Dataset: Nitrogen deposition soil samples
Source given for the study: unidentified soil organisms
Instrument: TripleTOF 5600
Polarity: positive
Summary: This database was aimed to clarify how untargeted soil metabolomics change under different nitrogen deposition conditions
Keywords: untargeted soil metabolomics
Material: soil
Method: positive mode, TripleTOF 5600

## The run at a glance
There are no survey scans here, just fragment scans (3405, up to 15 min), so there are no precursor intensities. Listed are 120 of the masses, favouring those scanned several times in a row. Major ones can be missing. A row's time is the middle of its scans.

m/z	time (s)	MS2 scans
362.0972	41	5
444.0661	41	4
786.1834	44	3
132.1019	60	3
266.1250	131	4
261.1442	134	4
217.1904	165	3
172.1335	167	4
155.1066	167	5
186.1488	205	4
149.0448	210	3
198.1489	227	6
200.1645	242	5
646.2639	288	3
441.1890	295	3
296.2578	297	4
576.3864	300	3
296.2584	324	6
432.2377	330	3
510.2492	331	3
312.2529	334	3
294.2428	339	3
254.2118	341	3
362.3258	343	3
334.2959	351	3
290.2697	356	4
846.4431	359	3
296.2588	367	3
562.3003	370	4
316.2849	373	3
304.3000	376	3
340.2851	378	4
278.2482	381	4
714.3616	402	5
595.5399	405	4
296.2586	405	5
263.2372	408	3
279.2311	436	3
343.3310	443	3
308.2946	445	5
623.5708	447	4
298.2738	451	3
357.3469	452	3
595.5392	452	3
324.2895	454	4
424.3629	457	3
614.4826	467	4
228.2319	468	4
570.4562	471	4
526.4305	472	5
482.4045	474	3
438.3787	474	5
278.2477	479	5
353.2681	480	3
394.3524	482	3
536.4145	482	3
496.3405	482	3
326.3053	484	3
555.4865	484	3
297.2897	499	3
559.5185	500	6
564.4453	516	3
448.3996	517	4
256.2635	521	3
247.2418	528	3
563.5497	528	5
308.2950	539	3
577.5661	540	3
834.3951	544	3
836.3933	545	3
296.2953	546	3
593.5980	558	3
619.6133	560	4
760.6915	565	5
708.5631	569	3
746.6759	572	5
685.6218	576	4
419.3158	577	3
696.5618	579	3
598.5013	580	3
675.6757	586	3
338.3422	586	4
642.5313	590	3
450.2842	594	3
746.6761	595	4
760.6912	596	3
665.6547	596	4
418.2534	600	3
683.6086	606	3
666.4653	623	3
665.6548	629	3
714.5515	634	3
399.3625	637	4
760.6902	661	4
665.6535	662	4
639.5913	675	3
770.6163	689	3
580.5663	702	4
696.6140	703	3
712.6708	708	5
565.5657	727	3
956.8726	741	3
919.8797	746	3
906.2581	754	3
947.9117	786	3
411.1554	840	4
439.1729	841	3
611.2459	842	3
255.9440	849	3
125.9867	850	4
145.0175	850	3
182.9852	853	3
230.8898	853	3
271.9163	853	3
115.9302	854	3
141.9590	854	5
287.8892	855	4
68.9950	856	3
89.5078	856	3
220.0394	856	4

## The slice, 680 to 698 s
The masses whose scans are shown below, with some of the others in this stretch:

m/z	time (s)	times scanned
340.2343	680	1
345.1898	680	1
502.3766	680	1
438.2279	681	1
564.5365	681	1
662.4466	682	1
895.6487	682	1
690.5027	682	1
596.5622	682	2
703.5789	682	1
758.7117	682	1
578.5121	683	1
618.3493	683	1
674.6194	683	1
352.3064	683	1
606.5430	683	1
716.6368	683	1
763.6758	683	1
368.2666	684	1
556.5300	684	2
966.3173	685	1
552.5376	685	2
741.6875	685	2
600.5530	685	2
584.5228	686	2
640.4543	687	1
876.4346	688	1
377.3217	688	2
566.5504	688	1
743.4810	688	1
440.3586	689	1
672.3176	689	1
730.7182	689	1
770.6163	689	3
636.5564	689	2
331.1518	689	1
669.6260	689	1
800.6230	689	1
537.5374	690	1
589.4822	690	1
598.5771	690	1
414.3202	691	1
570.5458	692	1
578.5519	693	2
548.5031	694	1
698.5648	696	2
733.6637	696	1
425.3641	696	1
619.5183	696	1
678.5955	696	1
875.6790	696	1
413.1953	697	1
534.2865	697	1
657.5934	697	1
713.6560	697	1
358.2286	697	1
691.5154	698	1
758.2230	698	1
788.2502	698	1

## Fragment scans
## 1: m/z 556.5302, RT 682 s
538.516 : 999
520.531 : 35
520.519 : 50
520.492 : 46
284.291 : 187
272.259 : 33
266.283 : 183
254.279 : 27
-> Likely the lipid Cer 34:0;O3 (C34H69NO4, [M+H]+). Confidence 0.86.
Fragment ions:
  m/z 266.283 C18H36N+
  m/z 538.516 C34H68NO3+ loss of H2O

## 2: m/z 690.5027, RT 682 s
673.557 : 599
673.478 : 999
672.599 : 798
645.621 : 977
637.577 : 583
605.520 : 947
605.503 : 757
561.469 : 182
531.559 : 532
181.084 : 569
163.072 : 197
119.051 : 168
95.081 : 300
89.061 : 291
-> Precursor loses NH3 to 673.478. Fragments with one fitting formula: 89.061 C4H9O2+.

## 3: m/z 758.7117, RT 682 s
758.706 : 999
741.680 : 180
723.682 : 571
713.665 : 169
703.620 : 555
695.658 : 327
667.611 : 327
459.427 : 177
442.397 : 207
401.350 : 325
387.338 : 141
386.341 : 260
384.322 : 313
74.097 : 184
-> Precursor loses NH3 to 741.680. Fragments with one fitting formula: 74.097 C4H12N+.

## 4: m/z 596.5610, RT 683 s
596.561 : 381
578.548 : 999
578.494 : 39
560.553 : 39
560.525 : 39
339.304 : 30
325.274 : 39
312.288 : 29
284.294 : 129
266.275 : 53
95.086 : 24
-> Likely formula C37H73NO4 ([M+H]+, ion C37H74NO4+). Confidence 0.95.
Fragment ions:
  m/z 284.294 C18H38NO+
  m/z 578.548 C37H72NO3+ loss of H2O
  m/z 596.561 C37H74NO4+ (precursor)

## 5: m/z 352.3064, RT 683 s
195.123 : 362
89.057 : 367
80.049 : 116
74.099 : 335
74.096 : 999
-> Fragments with one fitting formula: 80.049 C5H6N+, 74.096 C4H12N+.

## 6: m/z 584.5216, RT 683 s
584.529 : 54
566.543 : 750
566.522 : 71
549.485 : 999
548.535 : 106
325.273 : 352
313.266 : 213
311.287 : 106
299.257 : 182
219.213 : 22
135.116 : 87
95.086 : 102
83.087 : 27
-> Level 3: DG 15:0_17:1 | C35H66O5 | [M+NH4]+. Chain lengths come from the fragments; sn-positions and double-bond positions are open.
Fragment ions:
  m/z 95.086 C7H11+
  m/z 135.116 C10H15+
  m/z 299.257 C18H35O3+
  m/z 325.273 C20H37O3+
  m/z 549.485 C35H65O4+ loss of H2O + NH3
  m/z 584.529 C35H70NO5+ (precursor)

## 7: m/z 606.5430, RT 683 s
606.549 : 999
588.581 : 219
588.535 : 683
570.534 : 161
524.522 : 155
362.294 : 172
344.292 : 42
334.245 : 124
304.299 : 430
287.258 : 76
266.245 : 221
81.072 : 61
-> Best ion formula, uncertain: C38H72NO4+. This scan alone may not settle the call. Confidence 0.78.
Fragment ions:
  m/z 287.258 C17H35O3+
  m/z 304.299 C21H38N+
  m/z 524.522 C37H66N+
  m/z 588.535 C38H70NO3+ loss of H2O
  m/z 606.549 C38H72NO4+ (precursor)

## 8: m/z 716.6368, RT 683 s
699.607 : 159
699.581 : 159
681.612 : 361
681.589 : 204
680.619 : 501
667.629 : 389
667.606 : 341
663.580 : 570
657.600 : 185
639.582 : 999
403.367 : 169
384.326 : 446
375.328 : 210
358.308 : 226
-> Precursor loses NH3 to 699.607, 2 H2O to 680.619.

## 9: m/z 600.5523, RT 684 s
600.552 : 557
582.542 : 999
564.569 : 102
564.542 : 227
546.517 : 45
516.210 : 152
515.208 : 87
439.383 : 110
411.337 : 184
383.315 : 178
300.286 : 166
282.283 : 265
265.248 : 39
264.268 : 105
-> Best ion formula, uncertain: C36H74NO5+. This ion alone may not settle the call.

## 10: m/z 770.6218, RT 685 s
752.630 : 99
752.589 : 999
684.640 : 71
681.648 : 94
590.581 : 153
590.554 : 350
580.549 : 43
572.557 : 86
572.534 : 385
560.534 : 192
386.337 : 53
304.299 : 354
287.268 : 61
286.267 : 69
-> Best ion formula, uncertain: C44H84NO9+. This scan alone may not settle the call. Confidence 0.60.
Fragment ions:
  m/z 304.299 C21H38N+
  m/z 572.557 C35H74NO4+
  m/z 590.554 C38H72NO3+
  m/z 590.581 C39H76NO2+

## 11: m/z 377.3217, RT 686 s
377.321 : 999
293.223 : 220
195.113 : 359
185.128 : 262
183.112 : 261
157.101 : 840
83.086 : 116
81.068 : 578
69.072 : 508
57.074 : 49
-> Best ion formula, uncertain: C28H41+. Confidence 0.61.
Fragment ions:
  m/z 81.068 C6H9+
  m/z 83.086 C6H11+
  m/z 157.101 C12H13+
  m/z 293.223 C22H29+ loss of C6H12
  m/z 377.321 C28H41+ (precursor)

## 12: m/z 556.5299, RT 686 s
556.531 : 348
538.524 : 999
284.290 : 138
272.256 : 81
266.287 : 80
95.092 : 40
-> Tentatively the lipid Cer 34:0;O3 (C34H69NO4, [M+H]+). Confidence 0.57.
Fragment ions:
  m/z 272.256 C16H34NO2+
  m/z 538.524 C34H68NO3+ loss of H2O
  m/z 556.531 C34H70NO4+ (precursor)

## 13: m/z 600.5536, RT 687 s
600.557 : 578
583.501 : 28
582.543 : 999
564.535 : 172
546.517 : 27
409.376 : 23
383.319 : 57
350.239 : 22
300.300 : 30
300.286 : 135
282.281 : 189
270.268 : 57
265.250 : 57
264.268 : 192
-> Likely formula C36H73NO5 ([M+H]+, ion C36H74NO5+). Confidence 0.99. Class: Sphingolipids.
Fragment ions:
  m/z 264.268 C18H34N+
  m/z 282.281 C18H36NO+
  m/z 564.535 C36H70NO3+ loss of 2 H2O
  m/z 582.543 C36H72NO4+ loss of H2O
  m/z 600.557 C36H74NO5+ (precursor)

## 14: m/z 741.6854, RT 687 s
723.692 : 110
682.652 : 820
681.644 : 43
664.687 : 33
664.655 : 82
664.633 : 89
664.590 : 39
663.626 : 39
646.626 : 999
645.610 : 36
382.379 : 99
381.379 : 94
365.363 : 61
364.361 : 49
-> Ranked ion formulas (unconfirmed): C48H89N2O3+, score 0.68. Top candidate: [M+H]+ of C48H88N2O3. If C48H89N2O3+: fragments: 682.652 C46H84NO2+, 664.655 C43H86NO3+, 664.633 C46H82NO+, 646.626 C46H80N+.

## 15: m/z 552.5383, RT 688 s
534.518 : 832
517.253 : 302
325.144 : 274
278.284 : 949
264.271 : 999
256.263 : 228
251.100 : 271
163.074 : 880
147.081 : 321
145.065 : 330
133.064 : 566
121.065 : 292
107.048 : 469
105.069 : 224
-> Likely formula C35H69NO3 ([M+H]+, ion C35H70NO3+).

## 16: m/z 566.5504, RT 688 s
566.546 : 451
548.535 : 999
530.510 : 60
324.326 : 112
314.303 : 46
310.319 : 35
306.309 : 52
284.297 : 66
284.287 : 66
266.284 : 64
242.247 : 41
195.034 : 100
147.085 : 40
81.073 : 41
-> Likely formula C36H71NO3 ([M+H]+, ion C36H72NO3+). Confidence 0.96. Class: Sphingolipids.
Fragment ions:
  m/z 242.247 C15H32NO+
  m/z 266.284 C18H36N+
  m/z 284.297 C18H38NO+
  m/z 314.303 C19H40NO2+
  m/z 324.326 C21H42NO+
  m/z 548.535 C36H70NO2+ loss of H2O
  m/z 566.546 C36H72NO3+ (precursor)

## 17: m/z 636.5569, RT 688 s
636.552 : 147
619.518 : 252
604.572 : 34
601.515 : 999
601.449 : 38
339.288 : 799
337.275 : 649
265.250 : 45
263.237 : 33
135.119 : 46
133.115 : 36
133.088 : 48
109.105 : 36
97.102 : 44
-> The ion is C39H74NO5+. Confidence 1.00. Class: Glycerolipids.
Fragment ions:
  m/z 97.102 C7H13+
  m/z 265.250 C18H33O+
  m/z 337.275 C21H37O3+
  m/z 339.288 C21H39O3+
  m/z 601.515 C39H69O4+ loss of H2O + NH3
  m/z 636.552 C39H74NO5+ (precursor)

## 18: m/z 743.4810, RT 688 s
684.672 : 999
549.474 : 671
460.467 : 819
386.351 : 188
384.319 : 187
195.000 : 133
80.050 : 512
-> Best ion formula, uncertain: C38H73NaO10P+. This ion alone may not settle the call. Confidence 0.63.

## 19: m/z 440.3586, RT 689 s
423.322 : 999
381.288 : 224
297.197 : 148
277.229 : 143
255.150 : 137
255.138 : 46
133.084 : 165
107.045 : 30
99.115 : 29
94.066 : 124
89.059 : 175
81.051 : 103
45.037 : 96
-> Fragments with one fitting formula: 94.066 C6H8N+, 89.059 C4H9O2+.

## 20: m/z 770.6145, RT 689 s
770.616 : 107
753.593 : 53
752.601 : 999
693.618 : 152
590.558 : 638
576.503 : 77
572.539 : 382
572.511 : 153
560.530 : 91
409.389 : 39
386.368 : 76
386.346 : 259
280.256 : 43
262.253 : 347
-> Likely formula C44H83NO9 ([M+H]+, ion C44H84NO9+). Confidence 0.84. Class: Sphingolipids.
Fragment ions:
  m/z 262.253 C18H32N+
  m/z 572.539 C38H70NO2+
  m/z 576.503 C36H66NO4+
  m/z 752.601 C44H82NO8+ loss of H2O
  m/z 753.593 C44H81O9+ loss of NH3
  m/z 770.616 C44H84NO9+ (precursor)

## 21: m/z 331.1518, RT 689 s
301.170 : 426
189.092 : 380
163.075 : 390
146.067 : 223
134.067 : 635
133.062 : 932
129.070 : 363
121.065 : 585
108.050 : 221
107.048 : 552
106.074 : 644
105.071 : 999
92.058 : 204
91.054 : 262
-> Likely formula C19H22O5 ([M+H]+, ion C19H23O5+).

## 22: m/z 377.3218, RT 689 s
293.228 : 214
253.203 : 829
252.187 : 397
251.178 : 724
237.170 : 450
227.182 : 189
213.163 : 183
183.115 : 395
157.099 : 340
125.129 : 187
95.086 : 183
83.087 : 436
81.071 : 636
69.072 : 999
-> Fragments with one fitting formula: 95.086 C7H11+, 83.087 C6H11+, 81.071 C6H9+.

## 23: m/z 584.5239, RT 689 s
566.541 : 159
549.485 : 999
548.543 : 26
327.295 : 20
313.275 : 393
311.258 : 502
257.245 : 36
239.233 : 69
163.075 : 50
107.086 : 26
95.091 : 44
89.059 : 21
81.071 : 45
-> The fragments point to diacylglycerol: DG 16:0_16:1, C35H66O5, [M+NH4]+. Double-bond positions are not determined.
Fragment ions:
  m/z 81.071 C6H9+
  m/z 163.075 C10H11O2+
  m/z 311.258 C19H35O3+
  m/z 313.275 C19H37O3+
  m/z 549.485 C35H65O4+ loss of H2O + NH3

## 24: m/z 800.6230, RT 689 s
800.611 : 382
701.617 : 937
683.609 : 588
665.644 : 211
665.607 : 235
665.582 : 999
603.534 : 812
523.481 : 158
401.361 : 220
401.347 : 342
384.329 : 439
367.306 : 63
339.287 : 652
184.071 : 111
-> Formula only (level 4): ion C45H86NO10+; adduct uncertain.
Fragment ions:
  m/z 339.287 C21H39O3+
  m/z 384.329 C26H42NO+
  m/z 401.361 C24H49O4+
  m/z 603.534 C39H71O4+
  m/z 665.607 C42H81O5+
  m/z 665.644 C43H85O4+

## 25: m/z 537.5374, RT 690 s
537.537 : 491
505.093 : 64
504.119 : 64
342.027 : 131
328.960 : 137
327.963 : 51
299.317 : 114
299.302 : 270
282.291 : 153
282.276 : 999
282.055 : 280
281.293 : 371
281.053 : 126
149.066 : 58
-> Best ion formula, uncertain: C34H69N2O2+. Confidence 0.59.
Fragment ions:
  m/z 281.293 C18H37N2+
  m/z 282.276 C18H36NO+
  m/z 537.537 C34H69N2O2+ (precursor)
Candidates for C34H68N2O2 [M+H]+, with the chance of each:
  N-[2-(hexadecanoylamino)ethyl]hexadecanamide, CCCCCCCCCCCCCCCC(=O)NCCNC(=O)CCCCCCCCCCCCCCC 44%
  something else 56%

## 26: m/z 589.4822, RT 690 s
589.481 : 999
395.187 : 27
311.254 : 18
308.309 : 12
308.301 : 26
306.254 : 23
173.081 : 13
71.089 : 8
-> Comes out with scan 6, and the two masses fit one molecule, C35H66O5, as [M+NH4]+ there and [M+Na]+ here. That would make the ion C35H66NaO5+.
Fragment ions:
  m/z 173.081 C8H13O4+
  m/z 311.254 C17H36NaO3+
  m/z 589.481 C35H66NaO5+ (precursor)

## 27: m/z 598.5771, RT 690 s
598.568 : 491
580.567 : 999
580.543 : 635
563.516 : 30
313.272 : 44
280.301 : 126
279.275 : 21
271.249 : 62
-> Tentatively the lipid Cer 37:0;O3 (C37H75NO4, [M+H]+). Confidence 0.51.
Fragment ions:
  m/z 280.301 C19H38N+
  m/z 313.272 C19H37O3+
  m/z 580.567 C37H74NO3+ loss of H2O

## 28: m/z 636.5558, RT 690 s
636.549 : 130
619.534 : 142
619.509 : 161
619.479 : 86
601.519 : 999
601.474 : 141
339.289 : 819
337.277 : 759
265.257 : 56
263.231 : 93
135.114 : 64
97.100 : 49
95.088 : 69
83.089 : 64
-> The ion is C39H74NO5+. Confidence 1.00.
Fragment ions:
  m/z 97.100 C7H13+
  m/z 339.289 C21H39O3+
  m/z 601.519 C39H69O4+ loss of H2O + NH3
  m/z 619.534 C39H71O5+ loss of NH3
  m/z 636.549 C39H74NO5+ (precursor)

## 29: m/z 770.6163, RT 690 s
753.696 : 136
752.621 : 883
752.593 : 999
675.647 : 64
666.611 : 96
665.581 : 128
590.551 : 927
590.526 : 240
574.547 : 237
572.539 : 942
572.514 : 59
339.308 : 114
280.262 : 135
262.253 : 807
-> The ion is C44H84NO9+. Confidence 0.97.
Fragment ions:
  m/z 262.253 C18H32N+
  m/z 280.262 C18H34NO+
  m/z 572.539 C38H70NO2+
  m/z 590.526 C41H68NO+
  m/z 590.551 C38H72NO3+

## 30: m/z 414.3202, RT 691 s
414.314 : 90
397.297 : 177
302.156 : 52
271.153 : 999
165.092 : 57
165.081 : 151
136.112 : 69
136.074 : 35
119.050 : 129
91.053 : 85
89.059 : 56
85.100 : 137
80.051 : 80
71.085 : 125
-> The ion is C23H44NO5+. Confidence 0.99.
Fragment ions:
  m/z 71.085 C5H11+
  m/z 85.100 C6H13+
  m/z 91.053 C7H7+
  m/z 119.050 C8H7O+
  m/z 165.092 C10H13O2+
  m/z 271.153 C14H23O5+
  m/z 397.297 C23H41O5+ loss of NH3

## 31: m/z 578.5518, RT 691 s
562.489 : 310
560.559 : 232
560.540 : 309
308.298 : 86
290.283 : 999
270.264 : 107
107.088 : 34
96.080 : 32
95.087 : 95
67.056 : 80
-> Likely the lipid Cer 37:2;O2 (C37H71NO3, [M+H]+). Confidence 0.83.
Fragment ions:
  m/z 67.056 C5H7+
  m/z 95.087 C7H11+
  m/z 290.283 C20H36N+
  m/z 560.540 C37H70NO2+ loss of H2O

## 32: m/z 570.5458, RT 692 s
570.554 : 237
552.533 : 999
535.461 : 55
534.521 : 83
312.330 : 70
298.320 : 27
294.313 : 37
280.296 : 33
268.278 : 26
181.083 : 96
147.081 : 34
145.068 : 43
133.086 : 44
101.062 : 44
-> Likely formula C35H71NO4 ([M+H]+, ion C35H72NO4+). Confidence 0.94. Class: Sphingolipids.
Fragment ions:
  m/z 534.521 C35H68NO2+ loss of 2 H2O
  m/z 552.533 C35H70NO3+ loss of H2O

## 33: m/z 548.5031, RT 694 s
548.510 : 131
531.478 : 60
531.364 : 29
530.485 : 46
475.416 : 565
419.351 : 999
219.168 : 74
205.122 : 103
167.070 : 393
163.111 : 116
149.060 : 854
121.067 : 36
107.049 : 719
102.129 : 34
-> The ion is C35H66NO3+. Confidence 1.00. Class: Fatty Acyls.
Fragment ions:
  m/z 107.049 C7H7O+
  m/z 149.060 C9H9O2+
  m/z 163.111 C11H15O+
  m/z 167.070 C9H11O3+
  m/z 205.122 C13H17O2+
  m/z 419.351 C27H47O3+
  m/z 475.416 C31H55O3+ loss of C4H11N
  m/z 531.478 C35H63O3+ loss of NH3

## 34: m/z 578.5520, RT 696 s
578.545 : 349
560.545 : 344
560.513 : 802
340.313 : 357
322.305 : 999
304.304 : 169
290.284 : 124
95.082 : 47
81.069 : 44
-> The ion is C37H72NO3+.

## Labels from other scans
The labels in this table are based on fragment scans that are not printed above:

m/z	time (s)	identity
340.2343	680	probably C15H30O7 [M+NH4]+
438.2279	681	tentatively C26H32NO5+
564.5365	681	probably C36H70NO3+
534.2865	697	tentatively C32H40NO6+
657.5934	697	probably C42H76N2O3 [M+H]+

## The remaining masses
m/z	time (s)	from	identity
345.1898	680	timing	probably [M+Na]+ of the molecule that gives 340.2343 (C15H30O7)
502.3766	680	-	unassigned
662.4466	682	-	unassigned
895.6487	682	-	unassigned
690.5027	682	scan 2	unassigned
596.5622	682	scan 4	probably C37H73NO4 [M+H]+
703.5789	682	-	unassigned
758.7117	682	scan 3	unassigned
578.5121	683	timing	probably [M+Na]+ of the molecule that gives 556.5300 (likely Cer 34:0;O3)
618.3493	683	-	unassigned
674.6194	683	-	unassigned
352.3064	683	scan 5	unassigned
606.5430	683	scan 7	tentatively C38H72NO4+
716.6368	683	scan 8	unassigned
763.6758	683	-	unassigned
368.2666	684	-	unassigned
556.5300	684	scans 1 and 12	likely Cer 34:0;O3, C34H69NO4 [M+H]+
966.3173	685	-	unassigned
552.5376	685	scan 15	probably C35H69NO3 [M+H]+
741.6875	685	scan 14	unassigned
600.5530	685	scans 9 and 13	probably C36H73NO5 [M+H]+
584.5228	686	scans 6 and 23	DG 15:0_17:1, C35H66O5 [M+NH4]+
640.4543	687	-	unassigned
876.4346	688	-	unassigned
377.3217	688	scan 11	tentatively C28H41+
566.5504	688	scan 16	probably C36H71NO3 [M+H]+
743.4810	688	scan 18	tentatively C38H73NaO10P+
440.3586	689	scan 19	unassigned
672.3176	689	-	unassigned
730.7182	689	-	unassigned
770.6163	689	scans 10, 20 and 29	probably C44H83NO9 [M+H]+
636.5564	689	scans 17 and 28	C39H74NO5+
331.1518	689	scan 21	probably C19H22O5 [M+H]+
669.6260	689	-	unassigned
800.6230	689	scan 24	C45H86NO10+
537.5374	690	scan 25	tentatively C34H69N2O2+
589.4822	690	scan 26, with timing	probably [M+Na]+ of the molecule that gives 584.5228 (DG 15:0_17:1)
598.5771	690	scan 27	tentatively Cer 37:0;O3, C37H75NO4 [M+H]+
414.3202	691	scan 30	C23H44NO5+
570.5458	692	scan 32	probably C35H71NO4 [M+H]+
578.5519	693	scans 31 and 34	likely Cer 37:2;O2, C37H71NO3 [M+H]+
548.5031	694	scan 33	C35H66NO3+
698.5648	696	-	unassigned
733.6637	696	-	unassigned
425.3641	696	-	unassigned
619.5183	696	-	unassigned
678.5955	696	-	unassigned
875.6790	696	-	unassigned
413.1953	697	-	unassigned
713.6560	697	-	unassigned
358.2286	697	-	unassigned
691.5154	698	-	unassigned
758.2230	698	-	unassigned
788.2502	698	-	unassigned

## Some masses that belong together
- At 680 s, 2 masses probably come from one molecule, C15H30O7: 340.2343 [M+NH4]+ and 345.1898 [M+Na]+.
- At 684 s, 2 masses probably come from one molecule, likely Cer 34:0;O3 (C34H69NO4): 556.5300 [M+H]+ and 578.5121 [M+Na]+.
- At 686 s, 2 masses probably come from one molecule, DG 15:0_17:1 (C35H66O5): 584.5228 [M+NH4]+ and 589.4822 [M+Na]+.